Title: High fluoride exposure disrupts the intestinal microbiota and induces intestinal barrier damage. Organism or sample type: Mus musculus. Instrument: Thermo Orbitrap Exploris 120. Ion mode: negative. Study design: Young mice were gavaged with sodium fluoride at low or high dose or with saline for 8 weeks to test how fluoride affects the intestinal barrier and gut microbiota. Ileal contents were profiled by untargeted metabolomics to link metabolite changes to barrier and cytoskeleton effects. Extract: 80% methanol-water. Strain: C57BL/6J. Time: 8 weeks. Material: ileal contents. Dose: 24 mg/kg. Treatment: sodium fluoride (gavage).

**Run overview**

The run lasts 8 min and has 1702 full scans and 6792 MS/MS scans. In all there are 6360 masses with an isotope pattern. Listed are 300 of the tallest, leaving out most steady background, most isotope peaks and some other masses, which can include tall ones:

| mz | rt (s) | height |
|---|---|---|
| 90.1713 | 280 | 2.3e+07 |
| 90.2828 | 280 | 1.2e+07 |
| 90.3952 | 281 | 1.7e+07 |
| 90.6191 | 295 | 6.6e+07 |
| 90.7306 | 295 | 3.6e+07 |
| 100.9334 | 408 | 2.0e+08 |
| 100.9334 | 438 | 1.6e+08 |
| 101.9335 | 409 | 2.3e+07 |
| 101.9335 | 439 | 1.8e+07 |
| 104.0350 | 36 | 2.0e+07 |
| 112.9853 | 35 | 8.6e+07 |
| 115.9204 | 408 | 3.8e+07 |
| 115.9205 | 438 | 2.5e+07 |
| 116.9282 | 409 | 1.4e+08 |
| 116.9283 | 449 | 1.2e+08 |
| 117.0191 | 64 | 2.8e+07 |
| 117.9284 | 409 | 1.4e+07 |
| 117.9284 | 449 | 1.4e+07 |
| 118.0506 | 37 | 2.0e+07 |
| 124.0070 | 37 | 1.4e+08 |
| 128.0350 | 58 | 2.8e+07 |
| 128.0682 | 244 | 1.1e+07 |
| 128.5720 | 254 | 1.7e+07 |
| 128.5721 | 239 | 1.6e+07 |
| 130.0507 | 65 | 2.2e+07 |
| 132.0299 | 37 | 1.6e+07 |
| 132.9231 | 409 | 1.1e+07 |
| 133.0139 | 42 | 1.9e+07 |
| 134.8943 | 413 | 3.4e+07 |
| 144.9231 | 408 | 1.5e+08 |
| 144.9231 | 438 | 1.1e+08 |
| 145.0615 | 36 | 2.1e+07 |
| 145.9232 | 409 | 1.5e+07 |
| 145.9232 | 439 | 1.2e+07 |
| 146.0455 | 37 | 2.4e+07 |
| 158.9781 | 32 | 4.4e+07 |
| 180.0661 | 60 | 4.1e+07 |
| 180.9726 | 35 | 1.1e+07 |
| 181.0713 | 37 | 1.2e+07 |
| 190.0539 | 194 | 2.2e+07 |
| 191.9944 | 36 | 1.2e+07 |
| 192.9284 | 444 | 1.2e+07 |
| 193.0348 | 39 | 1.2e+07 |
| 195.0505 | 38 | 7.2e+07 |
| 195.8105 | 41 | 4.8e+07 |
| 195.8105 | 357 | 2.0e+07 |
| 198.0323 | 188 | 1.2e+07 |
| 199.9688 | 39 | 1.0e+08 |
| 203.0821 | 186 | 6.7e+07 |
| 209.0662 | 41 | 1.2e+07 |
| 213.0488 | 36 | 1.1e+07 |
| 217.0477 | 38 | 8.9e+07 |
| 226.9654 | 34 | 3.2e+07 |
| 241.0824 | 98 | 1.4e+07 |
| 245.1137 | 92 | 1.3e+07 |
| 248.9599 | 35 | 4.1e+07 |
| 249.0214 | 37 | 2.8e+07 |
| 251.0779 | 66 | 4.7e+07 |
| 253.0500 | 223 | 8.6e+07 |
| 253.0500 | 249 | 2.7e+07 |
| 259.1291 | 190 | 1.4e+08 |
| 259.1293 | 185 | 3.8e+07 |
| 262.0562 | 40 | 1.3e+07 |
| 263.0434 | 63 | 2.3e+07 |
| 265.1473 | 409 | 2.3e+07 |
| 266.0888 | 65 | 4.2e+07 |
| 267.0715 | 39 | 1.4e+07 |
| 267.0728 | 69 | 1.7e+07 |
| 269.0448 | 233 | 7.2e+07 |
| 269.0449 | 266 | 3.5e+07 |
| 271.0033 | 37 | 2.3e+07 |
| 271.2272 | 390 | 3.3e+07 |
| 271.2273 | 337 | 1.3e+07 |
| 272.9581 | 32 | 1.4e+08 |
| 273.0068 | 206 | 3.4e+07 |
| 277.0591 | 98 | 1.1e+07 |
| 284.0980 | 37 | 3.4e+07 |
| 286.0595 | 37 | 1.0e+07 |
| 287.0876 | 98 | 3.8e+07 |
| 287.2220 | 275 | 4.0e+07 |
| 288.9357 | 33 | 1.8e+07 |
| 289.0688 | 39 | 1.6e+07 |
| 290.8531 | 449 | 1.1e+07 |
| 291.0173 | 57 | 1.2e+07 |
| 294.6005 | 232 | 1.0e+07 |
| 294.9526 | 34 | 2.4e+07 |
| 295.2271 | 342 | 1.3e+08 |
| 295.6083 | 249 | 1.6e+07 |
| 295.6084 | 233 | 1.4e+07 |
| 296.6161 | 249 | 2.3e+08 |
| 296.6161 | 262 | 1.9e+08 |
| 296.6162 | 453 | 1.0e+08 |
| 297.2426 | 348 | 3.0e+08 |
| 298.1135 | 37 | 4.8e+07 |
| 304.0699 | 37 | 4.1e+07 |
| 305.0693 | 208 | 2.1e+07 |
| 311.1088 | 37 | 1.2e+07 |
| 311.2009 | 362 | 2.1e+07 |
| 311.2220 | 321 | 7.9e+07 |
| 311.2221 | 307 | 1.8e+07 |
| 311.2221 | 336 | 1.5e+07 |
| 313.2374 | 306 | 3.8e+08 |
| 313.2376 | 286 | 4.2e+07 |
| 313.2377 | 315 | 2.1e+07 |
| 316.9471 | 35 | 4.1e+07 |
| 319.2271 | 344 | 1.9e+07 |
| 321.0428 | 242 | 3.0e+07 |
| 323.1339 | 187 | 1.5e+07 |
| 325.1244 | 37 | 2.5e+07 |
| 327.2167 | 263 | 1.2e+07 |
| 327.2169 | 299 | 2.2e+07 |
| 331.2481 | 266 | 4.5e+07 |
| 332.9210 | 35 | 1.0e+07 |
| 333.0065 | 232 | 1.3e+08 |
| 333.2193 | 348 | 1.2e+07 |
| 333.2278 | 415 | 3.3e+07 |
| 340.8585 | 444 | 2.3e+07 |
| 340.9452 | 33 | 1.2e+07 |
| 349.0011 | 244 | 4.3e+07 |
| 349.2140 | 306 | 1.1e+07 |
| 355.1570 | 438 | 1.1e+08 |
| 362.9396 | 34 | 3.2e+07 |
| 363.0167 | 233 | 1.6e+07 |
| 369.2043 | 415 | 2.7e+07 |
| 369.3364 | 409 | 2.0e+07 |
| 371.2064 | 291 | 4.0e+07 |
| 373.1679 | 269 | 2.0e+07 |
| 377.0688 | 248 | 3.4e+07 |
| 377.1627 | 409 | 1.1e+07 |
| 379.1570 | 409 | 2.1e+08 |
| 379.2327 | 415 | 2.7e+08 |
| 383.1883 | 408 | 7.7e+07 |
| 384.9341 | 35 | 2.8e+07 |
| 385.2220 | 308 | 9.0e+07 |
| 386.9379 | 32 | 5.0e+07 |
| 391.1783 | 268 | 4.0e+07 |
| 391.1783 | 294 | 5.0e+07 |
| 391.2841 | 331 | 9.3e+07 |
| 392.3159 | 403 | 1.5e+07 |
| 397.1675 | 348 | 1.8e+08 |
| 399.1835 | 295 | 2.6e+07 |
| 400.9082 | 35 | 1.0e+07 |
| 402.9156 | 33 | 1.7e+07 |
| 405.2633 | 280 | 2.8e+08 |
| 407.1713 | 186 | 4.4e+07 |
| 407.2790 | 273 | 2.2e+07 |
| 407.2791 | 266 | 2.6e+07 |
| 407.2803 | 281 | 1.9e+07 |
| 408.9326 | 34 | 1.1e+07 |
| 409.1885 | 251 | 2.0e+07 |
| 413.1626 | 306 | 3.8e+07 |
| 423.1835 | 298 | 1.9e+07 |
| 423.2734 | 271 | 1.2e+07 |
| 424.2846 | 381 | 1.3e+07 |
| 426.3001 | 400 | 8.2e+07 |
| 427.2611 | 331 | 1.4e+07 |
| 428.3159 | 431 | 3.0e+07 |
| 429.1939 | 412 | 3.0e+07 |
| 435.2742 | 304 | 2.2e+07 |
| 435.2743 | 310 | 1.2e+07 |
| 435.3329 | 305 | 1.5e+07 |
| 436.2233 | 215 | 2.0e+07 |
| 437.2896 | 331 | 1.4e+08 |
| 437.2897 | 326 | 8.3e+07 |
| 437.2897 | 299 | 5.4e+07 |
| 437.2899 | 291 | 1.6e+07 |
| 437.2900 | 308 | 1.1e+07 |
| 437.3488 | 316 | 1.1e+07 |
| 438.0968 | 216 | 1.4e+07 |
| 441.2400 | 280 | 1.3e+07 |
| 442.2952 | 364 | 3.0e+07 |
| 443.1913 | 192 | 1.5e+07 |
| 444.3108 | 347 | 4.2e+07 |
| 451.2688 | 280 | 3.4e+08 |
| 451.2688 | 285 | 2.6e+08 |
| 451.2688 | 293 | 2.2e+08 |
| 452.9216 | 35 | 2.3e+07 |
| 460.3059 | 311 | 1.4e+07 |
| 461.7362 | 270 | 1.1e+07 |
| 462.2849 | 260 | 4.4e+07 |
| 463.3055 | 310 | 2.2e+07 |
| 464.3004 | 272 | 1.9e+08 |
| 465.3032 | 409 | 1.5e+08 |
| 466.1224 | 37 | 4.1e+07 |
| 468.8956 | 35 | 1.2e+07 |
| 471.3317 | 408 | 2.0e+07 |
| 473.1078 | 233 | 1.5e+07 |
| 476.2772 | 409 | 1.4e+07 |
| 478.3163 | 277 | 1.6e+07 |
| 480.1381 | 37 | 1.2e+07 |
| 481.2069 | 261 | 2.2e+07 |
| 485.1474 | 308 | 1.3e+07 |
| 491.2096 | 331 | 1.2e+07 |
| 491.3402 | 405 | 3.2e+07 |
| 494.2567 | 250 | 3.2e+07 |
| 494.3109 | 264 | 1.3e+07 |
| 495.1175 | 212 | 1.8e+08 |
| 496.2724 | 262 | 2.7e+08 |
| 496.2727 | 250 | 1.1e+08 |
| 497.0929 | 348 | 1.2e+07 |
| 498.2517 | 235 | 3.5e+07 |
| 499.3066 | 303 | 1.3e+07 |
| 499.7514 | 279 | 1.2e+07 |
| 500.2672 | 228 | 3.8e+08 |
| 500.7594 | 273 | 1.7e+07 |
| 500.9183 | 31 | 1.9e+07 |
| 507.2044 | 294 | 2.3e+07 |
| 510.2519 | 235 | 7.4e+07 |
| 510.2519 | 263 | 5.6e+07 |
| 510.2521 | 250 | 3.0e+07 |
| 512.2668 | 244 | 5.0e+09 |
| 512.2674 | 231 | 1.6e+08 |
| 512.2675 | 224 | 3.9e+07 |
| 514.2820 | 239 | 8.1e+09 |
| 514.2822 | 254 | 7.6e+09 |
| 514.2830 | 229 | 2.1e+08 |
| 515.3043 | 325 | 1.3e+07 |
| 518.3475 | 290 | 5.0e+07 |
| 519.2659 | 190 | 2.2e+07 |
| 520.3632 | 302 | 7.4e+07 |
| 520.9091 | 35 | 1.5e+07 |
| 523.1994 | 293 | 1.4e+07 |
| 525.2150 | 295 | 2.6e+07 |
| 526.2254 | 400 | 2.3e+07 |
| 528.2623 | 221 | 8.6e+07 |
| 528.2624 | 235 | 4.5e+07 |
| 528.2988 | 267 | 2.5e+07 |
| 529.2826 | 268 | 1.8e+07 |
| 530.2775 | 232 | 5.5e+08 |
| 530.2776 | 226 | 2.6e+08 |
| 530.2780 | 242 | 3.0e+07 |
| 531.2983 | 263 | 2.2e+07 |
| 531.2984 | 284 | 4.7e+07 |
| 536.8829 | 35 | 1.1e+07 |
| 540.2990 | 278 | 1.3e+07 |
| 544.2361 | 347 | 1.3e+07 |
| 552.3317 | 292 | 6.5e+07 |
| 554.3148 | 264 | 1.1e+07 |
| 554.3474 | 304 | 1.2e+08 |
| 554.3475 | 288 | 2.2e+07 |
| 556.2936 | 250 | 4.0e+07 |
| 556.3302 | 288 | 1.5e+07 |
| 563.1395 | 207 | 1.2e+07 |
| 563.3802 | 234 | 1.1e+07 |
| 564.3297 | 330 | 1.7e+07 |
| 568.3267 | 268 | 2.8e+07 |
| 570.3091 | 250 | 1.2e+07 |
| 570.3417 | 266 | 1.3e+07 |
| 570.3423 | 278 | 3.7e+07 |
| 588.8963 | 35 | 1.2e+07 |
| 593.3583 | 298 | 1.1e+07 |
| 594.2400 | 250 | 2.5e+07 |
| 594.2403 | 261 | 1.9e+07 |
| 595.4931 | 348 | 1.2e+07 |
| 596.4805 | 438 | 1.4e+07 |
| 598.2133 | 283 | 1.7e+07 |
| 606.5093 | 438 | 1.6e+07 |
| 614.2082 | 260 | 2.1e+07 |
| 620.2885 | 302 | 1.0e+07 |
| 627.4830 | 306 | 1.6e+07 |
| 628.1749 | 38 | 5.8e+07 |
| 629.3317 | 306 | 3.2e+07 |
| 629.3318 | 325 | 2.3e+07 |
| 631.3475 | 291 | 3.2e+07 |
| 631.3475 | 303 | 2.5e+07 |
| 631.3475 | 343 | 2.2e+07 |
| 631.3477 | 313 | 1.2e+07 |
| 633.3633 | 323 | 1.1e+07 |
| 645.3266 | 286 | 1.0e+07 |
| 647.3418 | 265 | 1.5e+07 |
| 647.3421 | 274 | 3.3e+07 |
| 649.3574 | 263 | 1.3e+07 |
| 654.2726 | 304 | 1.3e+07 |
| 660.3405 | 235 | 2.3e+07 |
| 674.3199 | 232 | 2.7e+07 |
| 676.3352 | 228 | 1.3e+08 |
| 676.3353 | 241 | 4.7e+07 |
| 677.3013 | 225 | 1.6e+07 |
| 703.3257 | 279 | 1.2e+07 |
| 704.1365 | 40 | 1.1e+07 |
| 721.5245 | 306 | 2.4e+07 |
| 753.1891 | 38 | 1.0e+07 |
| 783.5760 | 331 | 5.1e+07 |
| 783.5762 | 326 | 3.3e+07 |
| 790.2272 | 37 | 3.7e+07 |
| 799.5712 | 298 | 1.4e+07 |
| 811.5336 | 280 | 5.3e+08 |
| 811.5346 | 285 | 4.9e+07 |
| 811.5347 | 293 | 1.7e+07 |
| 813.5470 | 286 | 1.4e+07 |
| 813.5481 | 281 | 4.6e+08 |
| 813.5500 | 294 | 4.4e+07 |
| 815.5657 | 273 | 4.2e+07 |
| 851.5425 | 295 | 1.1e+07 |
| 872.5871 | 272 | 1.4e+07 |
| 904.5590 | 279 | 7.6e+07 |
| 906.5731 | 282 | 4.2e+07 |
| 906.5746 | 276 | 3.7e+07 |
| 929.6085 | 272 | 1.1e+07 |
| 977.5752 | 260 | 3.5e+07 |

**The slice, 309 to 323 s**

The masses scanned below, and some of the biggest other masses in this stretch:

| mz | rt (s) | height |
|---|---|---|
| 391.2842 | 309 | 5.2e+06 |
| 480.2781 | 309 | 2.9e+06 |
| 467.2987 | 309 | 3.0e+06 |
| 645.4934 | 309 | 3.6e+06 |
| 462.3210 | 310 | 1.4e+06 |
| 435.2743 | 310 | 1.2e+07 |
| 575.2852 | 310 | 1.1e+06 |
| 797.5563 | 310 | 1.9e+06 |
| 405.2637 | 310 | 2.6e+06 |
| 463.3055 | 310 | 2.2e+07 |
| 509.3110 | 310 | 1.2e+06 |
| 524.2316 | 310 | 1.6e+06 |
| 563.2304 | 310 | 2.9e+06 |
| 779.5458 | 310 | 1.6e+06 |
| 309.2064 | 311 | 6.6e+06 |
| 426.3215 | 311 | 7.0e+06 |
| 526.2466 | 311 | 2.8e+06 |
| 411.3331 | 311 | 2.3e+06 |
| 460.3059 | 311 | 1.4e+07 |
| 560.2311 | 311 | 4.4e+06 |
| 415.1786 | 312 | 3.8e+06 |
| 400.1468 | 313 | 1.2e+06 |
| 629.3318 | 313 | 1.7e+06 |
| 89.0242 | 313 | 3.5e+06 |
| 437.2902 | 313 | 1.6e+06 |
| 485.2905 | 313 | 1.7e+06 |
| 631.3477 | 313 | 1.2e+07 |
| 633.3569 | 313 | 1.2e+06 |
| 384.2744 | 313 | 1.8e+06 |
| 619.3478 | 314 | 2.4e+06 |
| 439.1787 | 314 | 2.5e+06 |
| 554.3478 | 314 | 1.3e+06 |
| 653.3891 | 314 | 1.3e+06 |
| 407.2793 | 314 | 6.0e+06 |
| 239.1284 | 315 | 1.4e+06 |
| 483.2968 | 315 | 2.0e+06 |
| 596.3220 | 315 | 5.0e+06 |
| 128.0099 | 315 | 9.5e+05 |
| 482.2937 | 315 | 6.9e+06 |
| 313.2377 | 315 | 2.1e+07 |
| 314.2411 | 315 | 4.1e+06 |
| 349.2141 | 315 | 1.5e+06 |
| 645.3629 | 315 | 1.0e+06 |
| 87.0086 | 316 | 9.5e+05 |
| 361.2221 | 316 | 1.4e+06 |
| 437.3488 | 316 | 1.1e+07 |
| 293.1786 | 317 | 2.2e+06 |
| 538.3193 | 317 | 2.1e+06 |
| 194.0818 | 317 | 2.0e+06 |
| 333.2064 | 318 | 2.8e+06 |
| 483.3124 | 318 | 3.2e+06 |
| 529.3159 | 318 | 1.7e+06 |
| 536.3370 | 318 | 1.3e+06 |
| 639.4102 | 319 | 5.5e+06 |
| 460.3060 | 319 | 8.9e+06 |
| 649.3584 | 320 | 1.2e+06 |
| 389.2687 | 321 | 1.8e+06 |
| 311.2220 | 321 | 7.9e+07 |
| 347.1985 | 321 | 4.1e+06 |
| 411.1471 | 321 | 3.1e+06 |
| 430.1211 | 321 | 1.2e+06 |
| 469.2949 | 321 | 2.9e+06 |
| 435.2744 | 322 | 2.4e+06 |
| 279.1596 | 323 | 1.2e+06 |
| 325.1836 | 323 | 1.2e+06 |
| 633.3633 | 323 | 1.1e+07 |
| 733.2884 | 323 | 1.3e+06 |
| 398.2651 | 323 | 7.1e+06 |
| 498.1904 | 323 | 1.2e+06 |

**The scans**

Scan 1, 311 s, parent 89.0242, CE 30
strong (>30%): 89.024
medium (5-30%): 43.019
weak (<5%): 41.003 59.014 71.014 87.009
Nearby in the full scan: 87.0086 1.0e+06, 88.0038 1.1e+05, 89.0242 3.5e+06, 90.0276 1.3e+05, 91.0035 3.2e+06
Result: The ion is C3H5O3-. Possibly formed in the source. Estimated probability 1.00.

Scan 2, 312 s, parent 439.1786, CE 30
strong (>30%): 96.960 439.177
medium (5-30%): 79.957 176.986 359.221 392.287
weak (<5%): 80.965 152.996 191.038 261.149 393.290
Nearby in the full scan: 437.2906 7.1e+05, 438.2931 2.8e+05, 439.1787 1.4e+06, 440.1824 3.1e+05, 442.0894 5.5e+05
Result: Likely formula C22H32O7S ([M-H]-, ion C22H31O7S-). Estimated probability 0.98.

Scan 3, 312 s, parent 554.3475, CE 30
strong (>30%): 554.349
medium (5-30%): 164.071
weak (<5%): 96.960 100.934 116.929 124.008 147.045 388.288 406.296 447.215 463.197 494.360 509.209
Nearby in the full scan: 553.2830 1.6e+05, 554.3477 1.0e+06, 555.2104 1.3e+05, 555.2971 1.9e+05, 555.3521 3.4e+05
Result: Fragments: 406.296 C24H40NO4-, 164.071 C9H10NO2-, 147.045 C9H7O2-. The ion is C33H48NO6-. Estimated probability 1.00.

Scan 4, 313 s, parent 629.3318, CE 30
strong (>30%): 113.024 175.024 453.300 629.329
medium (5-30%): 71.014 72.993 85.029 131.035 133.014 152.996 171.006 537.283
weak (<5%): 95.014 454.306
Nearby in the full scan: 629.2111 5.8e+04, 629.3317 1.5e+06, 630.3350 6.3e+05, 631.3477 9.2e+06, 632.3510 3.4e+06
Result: Mass differences fit C6H8O6 to 453.300. Ion formula probably C35H49O10-. Estimated probability 0.66.

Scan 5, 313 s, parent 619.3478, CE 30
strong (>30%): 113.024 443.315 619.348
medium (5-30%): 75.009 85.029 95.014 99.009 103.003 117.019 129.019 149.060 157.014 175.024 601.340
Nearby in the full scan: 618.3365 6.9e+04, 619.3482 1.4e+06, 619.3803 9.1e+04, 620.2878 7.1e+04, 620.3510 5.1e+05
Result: Peaks explained: 443.315 C28H43O4-, 113.024 C5H5O3-. The ion is C34H51O10-. Estimated probability 0.96.

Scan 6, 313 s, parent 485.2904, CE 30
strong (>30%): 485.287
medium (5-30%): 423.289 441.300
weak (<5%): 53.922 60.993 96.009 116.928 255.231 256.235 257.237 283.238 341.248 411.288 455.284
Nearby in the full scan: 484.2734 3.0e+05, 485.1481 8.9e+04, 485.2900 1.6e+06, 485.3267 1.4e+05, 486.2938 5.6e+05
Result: Fragment formulas: 441.300 C28H41O4-, 423.289 C28H39O3-, 60.993 CHO3-. Likely formula C29H42O6 ([M-H]-, ion C29H41O6-). Estimated probability 0.96.

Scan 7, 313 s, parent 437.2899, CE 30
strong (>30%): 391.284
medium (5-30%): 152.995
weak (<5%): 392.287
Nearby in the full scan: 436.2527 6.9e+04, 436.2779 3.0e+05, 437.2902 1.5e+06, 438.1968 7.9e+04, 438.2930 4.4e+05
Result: The ion is C25H41O6-. Estimated probability 1.00. Likely class: Steroids and steroid derivatives.

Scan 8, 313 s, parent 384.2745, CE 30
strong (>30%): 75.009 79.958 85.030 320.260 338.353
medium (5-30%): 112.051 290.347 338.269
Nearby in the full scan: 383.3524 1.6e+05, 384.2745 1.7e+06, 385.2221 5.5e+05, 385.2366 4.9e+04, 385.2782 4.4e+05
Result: Mass differences fit CH2O2 to 338.269, CH2O2 + H2O to 320.260. Assigned product ions: 338.269 C20H36NO3-, 85.030 C4H5O2-, 75.009 C2H3O3-. Ion formula probably C21H38NO5-. Estimated probability 0.85.

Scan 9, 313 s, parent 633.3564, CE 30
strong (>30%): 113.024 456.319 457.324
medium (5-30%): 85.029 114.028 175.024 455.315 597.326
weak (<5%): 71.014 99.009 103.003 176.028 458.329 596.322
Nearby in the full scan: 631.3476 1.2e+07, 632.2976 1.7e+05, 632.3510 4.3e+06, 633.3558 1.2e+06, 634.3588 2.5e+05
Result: Mass differences fit C6H8O6 to 457.324. Ion formula probably C35H51O10-. What was isolated is the M+2 isotope of that ion.

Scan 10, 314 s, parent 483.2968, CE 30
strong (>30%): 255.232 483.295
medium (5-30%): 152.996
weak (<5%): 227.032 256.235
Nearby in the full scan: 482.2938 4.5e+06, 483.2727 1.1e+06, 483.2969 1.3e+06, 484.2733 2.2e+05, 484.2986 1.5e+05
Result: Ion formula probably C26H43O8-. This ion alone may not settle the call. Estimated probability 0.71.

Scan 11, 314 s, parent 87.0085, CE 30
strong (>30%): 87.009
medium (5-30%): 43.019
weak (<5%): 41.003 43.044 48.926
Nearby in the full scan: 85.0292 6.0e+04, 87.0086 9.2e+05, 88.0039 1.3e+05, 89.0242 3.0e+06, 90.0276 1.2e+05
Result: The ion is C3H3O3-. Possibly formed in the source. Estimated probability 1.00.

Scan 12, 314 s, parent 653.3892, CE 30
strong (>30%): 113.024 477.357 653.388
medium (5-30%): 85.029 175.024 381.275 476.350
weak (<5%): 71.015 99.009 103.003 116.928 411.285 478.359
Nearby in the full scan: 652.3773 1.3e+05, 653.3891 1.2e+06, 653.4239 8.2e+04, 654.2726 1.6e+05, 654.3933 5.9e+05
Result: Likely formula C35H58O11 ([M-H]-, ion C35H57O11-). Estimated probability 0.99.

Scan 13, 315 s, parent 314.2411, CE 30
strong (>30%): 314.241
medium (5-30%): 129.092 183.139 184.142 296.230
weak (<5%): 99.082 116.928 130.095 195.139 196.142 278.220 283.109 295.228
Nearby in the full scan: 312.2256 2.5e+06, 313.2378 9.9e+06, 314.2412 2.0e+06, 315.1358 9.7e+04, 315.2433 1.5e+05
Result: Mass differences fit H2O to 296.230, 2 H2O to 278.220. The ion is C18H33O4-. What was isolated is the M+1 isotope of that ion.

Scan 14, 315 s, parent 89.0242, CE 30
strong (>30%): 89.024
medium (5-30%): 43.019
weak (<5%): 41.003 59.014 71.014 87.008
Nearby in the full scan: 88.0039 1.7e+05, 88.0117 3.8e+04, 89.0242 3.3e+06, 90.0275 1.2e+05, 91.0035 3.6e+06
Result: The ion is C3H5O3-. Estimated probability 1.00.

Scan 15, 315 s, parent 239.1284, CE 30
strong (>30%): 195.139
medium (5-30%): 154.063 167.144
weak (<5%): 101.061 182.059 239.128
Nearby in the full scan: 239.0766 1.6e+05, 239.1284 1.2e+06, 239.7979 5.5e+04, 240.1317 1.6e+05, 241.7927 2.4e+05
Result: Likely formula C13H20O4 ([M-H]-, ion C13H19O4-). Estimated probability 0.99.
Structure candidates for C13H20O4 [M-H]-, most likely first:
CC(C)CC(=O)C1=C(O)C(CC(C)C)OC1=O 0.07
CC(C)(C)C(=O)C1(O)OC(=O)C=C1C(C)(C)C (in silico) 0.07
other 0.86

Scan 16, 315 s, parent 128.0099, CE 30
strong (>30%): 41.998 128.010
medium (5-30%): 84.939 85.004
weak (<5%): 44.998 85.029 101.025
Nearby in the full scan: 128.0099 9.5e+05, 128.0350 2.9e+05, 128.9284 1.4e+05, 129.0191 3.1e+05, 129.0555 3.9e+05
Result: Peaks explained: 85.004 C2HN2O2-, 44.998 CHO2-, 41.998 CNO-. The ion is C3H2N3O3-. Estimated probability 1.00.

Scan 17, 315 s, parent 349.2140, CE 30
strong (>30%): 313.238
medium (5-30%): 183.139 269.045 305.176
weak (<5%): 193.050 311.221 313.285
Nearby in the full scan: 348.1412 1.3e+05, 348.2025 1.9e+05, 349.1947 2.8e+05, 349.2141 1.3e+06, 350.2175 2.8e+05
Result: Mass differences fit HCl to 313.238. Assigned product ions: 313.238 C18H33O4-, 183.139 C11H19O2-. Likely formula C18H34O4 ([M+Cl]-, ion C18H34ClO4-). Estimated probability 0.77.
Structure candidates for C18H34O4 [M+Cl]-, most likely first:
9-hydroxy-9-(5-pentyloxolan-2-yl)nonanoic acid, CCCCCC1CCC(C(O)CCCCCCCC(=O)O)O1 0.10
other 0.90

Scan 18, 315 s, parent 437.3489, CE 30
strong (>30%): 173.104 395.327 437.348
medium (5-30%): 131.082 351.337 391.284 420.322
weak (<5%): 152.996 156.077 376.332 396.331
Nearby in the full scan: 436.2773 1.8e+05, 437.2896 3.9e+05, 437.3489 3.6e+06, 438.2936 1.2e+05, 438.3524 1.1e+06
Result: Mass differences fit NH3 to 420.322. Probably FA 18:1 amide of arginine, C24H46N4O3, as [M-H]-. Estimated probability 0.73.

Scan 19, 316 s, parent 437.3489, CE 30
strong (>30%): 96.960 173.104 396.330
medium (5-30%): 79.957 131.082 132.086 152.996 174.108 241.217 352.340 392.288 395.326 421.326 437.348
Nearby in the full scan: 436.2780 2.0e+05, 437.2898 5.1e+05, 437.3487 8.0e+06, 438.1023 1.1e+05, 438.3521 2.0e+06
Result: The ion is C24H45N4O3-. Much of the strong signal is not assigned to this ion.

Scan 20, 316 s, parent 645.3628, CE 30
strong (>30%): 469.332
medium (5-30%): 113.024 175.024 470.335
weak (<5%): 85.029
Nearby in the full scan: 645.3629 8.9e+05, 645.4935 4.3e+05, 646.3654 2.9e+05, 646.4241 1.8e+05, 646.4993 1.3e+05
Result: Fragment formulas: 469.332 C30H45O4-, 113.024 C5H5O3-. Likely formula C36H54O10 ([M-H]-, ion C36H53O10-). Estimated probability 0.94.

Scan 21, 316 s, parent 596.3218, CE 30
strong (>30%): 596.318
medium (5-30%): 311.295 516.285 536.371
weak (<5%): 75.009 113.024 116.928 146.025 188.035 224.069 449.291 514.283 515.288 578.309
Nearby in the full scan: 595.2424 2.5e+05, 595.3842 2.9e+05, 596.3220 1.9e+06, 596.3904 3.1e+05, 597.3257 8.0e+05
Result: Fragments with one fitting formula: 113.024 C5H5O3-, 75.009 C2H3O3-.

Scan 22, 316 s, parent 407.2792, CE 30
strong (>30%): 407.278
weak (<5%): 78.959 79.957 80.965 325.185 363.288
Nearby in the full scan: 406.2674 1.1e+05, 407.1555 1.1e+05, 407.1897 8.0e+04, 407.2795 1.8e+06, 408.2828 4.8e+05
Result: Mass differences fit CO2 to 363.288. Ion formula probably C24H39O5-. A better scan would help confirm this.

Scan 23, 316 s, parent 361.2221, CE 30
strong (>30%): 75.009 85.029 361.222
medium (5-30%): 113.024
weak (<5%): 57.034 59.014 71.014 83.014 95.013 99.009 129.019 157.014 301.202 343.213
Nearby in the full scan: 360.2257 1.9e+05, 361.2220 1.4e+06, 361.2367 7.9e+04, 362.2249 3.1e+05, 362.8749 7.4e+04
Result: Assigned product ions: 343.213 C18H31O6-, 113.024 C5H5O3-, 85.029 C4H5O2-, 75.009 C2H3O3-. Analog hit: Androsterone glucuronide | CC12CCC3C(CCC4CC(OC5OC(C(=O)O)C(O)C(O)C5O)CCC43C)C1CCC2=O | [M-H]- | delta -104.0262 | -C7H4O. Likely C18H34O7, observed as [M-H]-.

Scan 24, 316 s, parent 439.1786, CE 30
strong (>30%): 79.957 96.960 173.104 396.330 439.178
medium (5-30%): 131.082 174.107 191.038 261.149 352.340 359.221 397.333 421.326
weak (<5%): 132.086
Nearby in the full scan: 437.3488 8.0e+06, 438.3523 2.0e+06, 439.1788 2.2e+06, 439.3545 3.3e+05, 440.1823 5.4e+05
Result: Peaks explained: 359.221 C22H31O4-, 261.149 C16H21O3-, 191.038 C7H11O4S-, 96.960 HO4S-. Likely formula C22H32O7S ([M-H]-, ion C22H31O7S-). Estimated probability 0.93.

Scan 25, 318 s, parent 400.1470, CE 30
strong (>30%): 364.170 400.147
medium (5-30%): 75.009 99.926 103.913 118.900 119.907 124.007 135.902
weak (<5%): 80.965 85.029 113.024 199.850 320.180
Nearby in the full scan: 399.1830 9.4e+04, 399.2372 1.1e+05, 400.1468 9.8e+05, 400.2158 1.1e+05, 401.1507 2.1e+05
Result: Mass differences fit HCl to 364.170. Fragments with one fitting formula: 85.029 C4H5O2-, 75.009 C2H3O3-.

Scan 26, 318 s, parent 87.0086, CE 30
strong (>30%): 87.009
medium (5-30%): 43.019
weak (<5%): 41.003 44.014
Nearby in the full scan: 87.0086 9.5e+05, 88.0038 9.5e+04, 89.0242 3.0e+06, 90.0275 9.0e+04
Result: The ion is C3H3O3-. Possibly formed in the source. Estimated probability 1.00.

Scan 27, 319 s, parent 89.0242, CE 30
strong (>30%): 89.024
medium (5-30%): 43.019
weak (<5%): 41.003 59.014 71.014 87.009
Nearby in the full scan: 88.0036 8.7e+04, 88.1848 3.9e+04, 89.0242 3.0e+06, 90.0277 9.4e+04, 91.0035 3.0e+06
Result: The ion is C3H5O3-. Possibly formed in the source. Estimated probability 1.00.

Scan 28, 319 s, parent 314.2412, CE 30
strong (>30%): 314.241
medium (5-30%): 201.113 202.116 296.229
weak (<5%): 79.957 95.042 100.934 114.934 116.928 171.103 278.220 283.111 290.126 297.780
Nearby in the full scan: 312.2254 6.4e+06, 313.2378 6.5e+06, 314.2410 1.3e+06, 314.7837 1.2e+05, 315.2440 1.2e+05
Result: Mass differences fit 2 H2O to 278.220. The ion is C18H33O4-. What was isolated is the M+1 isotope of that ion.

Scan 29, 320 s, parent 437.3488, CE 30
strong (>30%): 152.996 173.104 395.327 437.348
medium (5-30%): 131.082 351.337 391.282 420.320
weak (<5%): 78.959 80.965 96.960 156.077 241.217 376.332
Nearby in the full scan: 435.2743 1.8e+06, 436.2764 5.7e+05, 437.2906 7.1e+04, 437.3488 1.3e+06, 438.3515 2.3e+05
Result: Assigned ions: 395.327 C23H43N2O3-, 173.104 C6H13N4O2-. Probably FA 18:1 amide of arginine, C24H46N4O3, as [M-H]-. Estimated probability 0.73.

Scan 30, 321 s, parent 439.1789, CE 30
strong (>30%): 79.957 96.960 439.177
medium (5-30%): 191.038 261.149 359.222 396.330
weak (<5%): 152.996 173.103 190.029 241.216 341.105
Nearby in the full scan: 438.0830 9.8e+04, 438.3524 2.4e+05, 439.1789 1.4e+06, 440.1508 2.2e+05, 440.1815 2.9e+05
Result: Likely formula C22H32O7S ([M-H]-, ion C22H31O7S-). Estimated probability 0.97.

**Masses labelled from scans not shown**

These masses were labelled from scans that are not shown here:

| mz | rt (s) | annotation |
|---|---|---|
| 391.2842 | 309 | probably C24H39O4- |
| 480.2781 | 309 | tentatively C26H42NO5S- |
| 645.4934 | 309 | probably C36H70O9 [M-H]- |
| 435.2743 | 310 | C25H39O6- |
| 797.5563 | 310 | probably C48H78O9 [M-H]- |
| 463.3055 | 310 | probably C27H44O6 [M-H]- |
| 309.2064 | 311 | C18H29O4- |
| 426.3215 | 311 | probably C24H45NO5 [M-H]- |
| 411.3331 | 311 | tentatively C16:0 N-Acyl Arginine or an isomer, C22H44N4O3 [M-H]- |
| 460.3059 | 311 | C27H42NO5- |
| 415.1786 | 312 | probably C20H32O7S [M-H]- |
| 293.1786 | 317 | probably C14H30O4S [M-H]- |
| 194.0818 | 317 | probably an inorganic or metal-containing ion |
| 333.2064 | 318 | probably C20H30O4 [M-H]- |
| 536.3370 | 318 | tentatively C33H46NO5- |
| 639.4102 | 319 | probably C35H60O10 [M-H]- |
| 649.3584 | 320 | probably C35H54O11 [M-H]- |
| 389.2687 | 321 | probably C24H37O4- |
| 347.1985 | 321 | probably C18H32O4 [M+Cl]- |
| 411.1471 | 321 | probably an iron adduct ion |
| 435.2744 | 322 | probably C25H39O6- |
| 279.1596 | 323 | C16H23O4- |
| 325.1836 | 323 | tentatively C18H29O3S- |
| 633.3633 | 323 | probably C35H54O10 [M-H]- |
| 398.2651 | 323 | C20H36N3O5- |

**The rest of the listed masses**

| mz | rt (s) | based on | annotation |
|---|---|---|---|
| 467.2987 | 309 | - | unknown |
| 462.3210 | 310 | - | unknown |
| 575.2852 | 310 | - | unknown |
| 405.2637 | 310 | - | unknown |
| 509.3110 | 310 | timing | probably [M+HCOO]- of the molecule that gives 463.3055 (C27H44O6) |
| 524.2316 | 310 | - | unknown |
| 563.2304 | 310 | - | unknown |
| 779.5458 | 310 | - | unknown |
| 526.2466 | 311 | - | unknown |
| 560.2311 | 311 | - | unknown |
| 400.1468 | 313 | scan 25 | unknown |
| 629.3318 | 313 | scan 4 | tentatively C35H49O10- |
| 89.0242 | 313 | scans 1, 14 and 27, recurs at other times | C3H5O3- (perhaps background, or a peak's tail) |
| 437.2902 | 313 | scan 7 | C25H41O6- |
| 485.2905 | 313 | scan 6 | probably C29H42O6 [M-H]- |
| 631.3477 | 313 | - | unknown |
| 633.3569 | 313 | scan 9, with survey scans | probably an isotope peak of 631.3477 |
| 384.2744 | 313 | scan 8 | tentatively C21H38NO5- |
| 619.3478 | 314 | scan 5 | C34H51O10- |
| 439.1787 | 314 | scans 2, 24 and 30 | probably C22H32O7S [M-H]- |
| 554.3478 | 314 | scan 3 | C33H48NO6- |
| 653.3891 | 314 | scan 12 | probably C35H58O11 [M-H]- |
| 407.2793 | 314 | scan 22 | tentatively C24H39O5- |
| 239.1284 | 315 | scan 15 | probably C13H20O4 [M-H]- |
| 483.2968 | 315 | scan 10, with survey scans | probably an isotope peak of 482.2937, and not the ion that its scan alone suggests |
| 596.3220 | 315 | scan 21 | unknown |
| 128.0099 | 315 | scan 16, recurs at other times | C3H2N3O3- (perhaps background, or a peak's tail) |
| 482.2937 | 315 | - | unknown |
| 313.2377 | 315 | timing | probably [M-H]- of the molecule that gives 349.2141 (C18H34O4) |
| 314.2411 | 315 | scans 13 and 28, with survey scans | probably an isotope peak of 313.2377 |
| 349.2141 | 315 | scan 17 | probably C18H34O4 [M+Cl]- |
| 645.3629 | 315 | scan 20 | probably C36H54O10 [M-H]- |
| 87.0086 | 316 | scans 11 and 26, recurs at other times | C3H3O3- (perhaps background, or a peak's tail) |
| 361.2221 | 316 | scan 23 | probably C18H34O7 [M-H]- |
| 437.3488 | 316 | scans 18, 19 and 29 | likely FA 18:1 amide of arginine, C24H46N4O3 [M-H]- |
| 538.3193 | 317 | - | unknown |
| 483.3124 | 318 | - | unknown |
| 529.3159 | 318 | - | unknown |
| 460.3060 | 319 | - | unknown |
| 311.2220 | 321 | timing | probably [M-H]- of the molecule that gives 347.1985 (C18H32O4) |
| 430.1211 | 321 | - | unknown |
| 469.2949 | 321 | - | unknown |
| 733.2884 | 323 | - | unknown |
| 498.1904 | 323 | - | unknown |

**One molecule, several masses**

- At 310 s, 2 masses probably come from one molecule, C27H44O6: 463.3055 [M-H]- and 509.3110 [M+HCOO]-.
- At 315 s, 2 masses probably come from one molecule, C18H34O4: 349.2141 [M+Cl]- and 313.2377 [M-H]-.
- At 321 s, 2 masses probably come from one molecule, C18H32O4: 347.1985 [M+Cl]- and 311.2220 [M-H]-.